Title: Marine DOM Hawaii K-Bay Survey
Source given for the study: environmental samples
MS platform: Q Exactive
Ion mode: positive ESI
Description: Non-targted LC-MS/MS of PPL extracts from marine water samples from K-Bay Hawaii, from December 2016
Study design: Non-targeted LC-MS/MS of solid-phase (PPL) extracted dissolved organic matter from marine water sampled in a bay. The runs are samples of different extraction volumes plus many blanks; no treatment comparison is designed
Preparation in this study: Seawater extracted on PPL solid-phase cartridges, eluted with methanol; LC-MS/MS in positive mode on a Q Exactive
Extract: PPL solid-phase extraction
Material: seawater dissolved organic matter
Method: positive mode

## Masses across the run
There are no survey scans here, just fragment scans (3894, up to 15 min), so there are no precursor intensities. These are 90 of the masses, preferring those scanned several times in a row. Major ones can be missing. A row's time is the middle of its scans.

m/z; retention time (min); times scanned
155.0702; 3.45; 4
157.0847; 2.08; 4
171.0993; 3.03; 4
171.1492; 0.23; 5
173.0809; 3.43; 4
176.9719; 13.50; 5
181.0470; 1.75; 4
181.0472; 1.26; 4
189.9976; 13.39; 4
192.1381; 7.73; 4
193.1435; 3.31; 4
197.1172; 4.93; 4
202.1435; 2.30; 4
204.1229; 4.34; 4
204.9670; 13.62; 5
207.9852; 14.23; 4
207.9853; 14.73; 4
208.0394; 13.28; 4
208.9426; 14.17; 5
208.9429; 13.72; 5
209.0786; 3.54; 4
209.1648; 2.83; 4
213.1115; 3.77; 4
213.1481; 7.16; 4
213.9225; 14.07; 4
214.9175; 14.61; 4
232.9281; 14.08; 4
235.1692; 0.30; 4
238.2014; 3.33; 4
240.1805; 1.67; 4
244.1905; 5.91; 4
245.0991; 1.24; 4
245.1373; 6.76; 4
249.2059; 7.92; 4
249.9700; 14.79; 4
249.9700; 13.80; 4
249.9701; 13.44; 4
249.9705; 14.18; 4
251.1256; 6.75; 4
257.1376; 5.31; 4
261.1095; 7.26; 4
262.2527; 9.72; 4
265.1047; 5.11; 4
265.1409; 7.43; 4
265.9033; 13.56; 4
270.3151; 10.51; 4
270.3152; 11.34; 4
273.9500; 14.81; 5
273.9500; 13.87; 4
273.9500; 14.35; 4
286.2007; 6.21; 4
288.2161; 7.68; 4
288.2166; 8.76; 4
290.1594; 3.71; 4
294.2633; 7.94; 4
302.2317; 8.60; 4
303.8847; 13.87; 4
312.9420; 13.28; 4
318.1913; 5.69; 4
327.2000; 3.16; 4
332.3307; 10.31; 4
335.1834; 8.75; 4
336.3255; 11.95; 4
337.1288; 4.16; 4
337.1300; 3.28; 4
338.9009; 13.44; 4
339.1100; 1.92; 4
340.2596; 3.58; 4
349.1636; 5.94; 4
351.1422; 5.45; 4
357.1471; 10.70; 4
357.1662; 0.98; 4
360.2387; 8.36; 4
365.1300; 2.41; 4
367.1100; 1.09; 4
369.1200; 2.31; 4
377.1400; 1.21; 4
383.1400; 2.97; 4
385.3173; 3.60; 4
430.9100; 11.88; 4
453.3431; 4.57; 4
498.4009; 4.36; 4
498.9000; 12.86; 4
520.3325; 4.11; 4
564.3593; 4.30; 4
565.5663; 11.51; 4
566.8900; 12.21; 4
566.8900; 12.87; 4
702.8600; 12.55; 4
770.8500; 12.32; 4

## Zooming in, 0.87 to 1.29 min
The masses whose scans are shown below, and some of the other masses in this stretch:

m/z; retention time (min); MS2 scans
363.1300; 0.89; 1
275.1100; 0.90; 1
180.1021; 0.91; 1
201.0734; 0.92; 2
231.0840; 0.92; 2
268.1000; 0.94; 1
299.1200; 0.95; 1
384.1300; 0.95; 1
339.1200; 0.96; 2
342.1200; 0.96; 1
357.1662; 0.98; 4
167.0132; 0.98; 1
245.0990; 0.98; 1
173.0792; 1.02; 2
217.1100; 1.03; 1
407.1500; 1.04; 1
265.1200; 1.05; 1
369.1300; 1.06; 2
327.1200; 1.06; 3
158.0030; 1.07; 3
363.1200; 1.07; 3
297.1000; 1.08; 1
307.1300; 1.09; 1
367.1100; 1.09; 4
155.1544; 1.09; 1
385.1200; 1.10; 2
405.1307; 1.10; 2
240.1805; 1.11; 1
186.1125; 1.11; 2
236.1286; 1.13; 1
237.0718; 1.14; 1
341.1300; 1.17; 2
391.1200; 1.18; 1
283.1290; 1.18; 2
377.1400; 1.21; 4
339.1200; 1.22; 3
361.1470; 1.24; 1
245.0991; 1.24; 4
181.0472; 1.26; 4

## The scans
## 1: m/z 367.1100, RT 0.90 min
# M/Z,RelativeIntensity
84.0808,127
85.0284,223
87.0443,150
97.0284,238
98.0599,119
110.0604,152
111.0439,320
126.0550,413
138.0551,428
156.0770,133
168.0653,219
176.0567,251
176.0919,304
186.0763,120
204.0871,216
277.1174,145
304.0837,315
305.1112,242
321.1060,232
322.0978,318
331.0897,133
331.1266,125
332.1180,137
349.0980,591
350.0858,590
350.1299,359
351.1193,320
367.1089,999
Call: Best ion formula, uncertain: C17H17F2N2O5+. (p = 0.56).
Annotated peaks: 84.0808: C5H10N+ | 85.0284: C4H5O2+ | 87.0443: C4H7O2+ | 97.0284: C5H5O2+ | 98.0599: C5H8NO+ | 111.0439: C6H7O2+ | 126.0550: C6H8NO2+ | 138.0551: C7H8NO2+ | 168.0653: C8H10NO3+ | 176.0919: C7H14NO4+ | 186.0763: C8H12NO4+ | 204.0871: C8H14NO5+ | 277.1174: C14H17N2O4+ | 305.1112: C16H15F2N2O2+ | 321.1060: C16H15F2N2O3+ | 322.0978: C15H15FN2O5+• | 331.0897: C17H13F2N2O3+ | 332.1180: C17H17FN2O4+• | 349.0980: C17H15F2N2O4+ | 367.1089: precursor

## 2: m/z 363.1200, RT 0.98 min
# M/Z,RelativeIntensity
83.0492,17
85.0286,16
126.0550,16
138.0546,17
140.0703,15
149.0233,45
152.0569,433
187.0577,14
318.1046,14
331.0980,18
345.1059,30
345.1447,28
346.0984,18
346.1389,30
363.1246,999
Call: Unknown.

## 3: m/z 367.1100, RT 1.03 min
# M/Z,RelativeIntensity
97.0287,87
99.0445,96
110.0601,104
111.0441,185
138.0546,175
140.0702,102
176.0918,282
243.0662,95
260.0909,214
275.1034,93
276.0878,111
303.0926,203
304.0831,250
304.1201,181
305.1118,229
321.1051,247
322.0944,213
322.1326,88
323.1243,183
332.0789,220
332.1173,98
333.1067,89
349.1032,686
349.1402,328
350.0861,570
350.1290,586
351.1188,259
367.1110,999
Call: Likely metal adduct ion. (p = 0.55)

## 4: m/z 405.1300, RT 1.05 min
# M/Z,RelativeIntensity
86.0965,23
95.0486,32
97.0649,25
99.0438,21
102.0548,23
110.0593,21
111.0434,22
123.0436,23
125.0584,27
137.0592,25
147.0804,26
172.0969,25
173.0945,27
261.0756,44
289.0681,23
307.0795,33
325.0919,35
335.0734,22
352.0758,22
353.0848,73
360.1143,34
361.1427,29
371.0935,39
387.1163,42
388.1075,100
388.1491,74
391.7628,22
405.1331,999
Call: By mass alone: 102.0548 C4H8NO2+, 86.0965 C5H12N+. Often a marker: 86.0965 (leucine or isoleucine immonium); isomers are possible.

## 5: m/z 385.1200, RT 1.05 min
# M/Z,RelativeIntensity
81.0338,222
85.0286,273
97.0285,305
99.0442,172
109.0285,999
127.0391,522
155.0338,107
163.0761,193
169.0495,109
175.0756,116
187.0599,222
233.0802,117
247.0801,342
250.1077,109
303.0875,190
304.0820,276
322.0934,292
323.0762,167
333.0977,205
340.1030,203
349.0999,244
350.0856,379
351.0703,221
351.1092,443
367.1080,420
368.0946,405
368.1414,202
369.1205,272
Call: Losses from the precursor: NH3 to 368.0946, 2 H2O to 349.0999. By mass alone: 99.0442 C5H7O2+, 85.0286 C4H5O2+, 81.0338 C5H5O+. Tentative formulas, best first: C20H18FN2O5+ 0.42.

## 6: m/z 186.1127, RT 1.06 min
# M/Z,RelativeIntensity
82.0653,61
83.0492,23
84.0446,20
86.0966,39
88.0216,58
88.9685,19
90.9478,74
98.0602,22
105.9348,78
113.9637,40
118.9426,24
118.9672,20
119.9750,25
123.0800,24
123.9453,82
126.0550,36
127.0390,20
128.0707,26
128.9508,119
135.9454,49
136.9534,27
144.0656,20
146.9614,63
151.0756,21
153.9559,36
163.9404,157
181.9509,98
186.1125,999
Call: C9H16NO3+; most likely C9H15NO3 as [M+H]+. No structure assigned.

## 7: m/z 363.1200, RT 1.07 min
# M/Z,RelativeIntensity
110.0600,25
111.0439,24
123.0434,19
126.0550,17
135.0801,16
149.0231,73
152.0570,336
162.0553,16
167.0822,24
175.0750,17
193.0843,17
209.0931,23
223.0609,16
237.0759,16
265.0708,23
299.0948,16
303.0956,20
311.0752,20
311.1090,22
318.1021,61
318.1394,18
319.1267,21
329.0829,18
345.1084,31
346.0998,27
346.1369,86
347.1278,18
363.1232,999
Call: Unassigned.

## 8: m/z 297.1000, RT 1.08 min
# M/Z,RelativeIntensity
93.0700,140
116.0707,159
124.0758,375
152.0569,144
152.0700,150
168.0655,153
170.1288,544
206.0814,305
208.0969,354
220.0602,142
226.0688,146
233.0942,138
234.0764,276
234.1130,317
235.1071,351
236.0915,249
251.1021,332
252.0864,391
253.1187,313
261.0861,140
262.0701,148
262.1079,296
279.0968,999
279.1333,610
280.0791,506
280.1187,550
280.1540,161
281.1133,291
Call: By mass alone: 116.0707 C5H10NO2+, 93.0700 C7H9+.

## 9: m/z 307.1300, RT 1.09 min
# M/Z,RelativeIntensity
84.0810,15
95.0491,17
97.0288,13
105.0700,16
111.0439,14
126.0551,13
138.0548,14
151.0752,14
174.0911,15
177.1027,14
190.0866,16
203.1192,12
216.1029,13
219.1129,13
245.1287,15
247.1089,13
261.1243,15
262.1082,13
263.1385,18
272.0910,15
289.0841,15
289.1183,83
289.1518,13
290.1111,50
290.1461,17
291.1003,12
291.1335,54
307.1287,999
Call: Losses from the precursor: CH3NO to 262.1082, CH2O2 to 261.1243, C2H4O2 to 247.1089. By mass alone: 105.0700 C8H9+, 97.0288 C5H5O2+, 84.0810 C5H10N+. Often a marker: 84.0810 (lysine or pipecolate immonium); isomers are possible.

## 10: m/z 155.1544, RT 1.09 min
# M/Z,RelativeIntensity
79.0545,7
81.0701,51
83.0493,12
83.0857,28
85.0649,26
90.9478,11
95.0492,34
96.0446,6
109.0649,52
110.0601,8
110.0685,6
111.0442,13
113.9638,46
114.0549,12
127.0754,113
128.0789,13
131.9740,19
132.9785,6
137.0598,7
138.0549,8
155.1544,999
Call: The ion is C9H19N2+. A better scan would help confirm this.

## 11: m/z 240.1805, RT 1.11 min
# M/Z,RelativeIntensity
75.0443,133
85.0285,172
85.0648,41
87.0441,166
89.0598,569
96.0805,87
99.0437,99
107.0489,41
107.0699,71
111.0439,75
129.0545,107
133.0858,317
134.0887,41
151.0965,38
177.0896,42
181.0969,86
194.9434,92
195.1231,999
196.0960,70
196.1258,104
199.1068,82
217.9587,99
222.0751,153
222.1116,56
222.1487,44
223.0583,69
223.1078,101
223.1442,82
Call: C10H26NO5+; most likely C10H22O5 as [M+NH4]+. No structure assigned. (p = 0.86).
Candidates for C10H22O5 [M+NH4]+, with the chance of each: 43% 3,6,9,12-Tetraoxatetradecan-1-ol, CCOCCOCCOCCOCCO | 57% something else
Annotated peaks: 75.0443: C3H7O2+ | 85.0285: C4H5O2+ | 85.0648: C5H9O+ | 87.0441: C4H7O2+ | 89.0598: C4H9O2+ | 99.0437: C5H7O2+ | 107.0489: C7H7O+ | 107.0699: C4H11O3+ | 111.0439: C6H7O2+ | 129.0545: C6H9O3+ | 195.1231: C8H19O5+

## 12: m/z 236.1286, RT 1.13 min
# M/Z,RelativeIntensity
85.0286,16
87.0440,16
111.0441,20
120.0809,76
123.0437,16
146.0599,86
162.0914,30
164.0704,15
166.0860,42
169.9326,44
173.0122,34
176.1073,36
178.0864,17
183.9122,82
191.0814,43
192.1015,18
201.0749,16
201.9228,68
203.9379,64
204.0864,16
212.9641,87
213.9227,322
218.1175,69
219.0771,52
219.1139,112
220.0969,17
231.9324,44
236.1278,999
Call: Best ion formula, uncertain: C13H18NO3+. A better scan would help confirm this.

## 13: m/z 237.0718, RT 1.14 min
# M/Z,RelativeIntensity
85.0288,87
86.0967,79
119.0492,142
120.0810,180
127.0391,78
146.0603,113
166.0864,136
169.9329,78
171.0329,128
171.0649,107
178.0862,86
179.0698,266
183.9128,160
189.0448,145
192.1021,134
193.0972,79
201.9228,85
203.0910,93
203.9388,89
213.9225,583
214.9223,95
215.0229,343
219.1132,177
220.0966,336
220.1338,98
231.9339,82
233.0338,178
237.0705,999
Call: By mass alone: 85.0288 C4H5O2+.

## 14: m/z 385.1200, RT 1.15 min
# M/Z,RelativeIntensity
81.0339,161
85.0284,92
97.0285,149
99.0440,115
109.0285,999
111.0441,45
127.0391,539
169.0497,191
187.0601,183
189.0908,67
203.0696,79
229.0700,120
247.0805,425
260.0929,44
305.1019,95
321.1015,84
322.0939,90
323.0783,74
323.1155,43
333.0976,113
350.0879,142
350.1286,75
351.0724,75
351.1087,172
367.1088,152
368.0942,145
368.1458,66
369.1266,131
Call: Losses from the precursor: NH3 to 368.0942, H2O to 367.1088. By mass alone: 85.0284 C4H5O2+, 81.0339 C5H5O+. Tentative formulas, best first: C18H22N2NaO4S+ 0.11.

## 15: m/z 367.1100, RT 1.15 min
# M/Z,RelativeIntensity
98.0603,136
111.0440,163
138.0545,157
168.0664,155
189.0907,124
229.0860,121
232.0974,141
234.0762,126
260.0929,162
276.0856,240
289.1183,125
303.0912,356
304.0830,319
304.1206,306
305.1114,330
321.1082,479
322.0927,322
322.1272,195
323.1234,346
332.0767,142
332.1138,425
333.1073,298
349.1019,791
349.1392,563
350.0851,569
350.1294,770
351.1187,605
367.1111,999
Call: Likely metal adduct ion. (p = 0.55)

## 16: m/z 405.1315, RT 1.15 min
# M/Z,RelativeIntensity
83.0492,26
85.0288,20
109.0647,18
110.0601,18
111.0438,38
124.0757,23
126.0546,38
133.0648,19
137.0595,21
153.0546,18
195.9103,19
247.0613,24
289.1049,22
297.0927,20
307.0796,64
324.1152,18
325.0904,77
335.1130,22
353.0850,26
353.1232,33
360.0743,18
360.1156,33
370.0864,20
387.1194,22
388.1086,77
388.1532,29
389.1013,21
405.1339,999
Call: Losses from the precursor: C2H7N to 360.0743. By mass alone: 85.0288 C4H5O2+.

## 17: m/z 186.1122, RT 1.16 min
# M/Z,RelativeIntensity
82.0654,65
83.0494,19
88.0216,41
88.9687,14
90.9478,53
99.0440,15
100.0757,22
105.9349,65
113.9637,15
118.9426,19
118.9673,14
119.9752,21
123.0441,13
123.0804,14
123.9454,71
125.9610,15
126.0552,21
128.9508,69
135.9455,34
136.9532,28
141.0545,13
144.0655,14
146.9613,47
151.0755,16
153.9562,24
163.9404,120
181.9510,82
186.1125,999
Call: C9H16NO3+; most likely C9H15NO3 as [M+H]+. No structure assigned.

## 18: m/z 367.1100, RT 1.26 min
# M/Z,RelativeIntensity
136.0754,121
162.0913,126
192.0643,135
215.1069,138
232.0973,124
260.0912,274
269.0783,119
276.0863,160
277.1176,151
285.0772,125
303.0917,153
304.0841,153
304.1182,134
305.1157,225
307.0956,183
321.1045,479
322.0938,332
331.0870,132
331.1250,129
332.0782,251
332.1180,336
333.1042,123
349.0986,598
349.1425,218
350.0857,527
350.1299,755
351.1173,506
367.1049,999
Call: Likely metal adduct ion. (p = 0.55)

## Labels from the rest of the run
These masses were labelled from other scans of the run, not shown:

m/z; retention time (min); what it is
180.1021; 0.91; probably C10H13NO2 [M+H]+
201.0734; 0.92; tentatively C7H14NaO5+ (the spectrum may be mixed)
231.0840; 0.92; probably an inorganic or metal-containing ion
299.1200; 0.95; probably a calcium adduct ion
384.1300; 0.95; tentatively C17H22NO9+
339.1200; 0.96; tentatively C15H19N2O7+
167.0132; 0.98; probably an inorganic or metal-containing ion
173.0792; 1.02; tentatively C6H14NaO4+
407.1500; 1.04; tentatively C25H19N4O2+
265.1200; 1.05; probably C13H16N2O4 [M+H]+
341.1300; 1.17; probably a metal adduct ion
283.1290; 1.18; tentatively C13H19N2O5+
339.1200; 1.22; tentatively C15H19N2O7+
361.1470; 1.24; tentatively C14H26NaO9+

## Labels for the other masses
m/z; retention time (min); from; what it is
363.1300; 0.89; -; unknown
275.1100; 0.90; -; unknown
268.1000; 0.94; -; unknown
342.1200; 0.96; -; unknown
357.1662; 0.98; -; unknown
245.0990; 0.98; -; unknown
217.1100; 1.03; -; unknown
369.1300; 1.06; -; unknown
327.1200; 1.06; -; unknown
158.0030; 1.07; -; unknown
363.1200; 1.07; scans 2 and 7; unknown
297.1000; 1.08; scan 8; unknown
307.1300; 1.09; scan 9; unknown
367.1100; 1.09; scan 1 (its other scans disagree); tentatively C17H17F2N2O5+
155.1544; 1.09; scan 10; probably C9H19N2+
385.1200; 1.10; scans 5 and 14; unknown
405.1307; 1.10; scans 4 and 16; unknown
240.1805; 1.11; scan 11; probably C10H22O5 [M+NH4]+
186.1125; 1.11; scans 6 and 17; probably C9H15NO3 [M+H]+
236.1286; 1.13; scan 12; tentatively C13H18NO3+
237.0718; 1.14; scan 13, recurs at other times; unknown (perhaps background, or a peak's tail)
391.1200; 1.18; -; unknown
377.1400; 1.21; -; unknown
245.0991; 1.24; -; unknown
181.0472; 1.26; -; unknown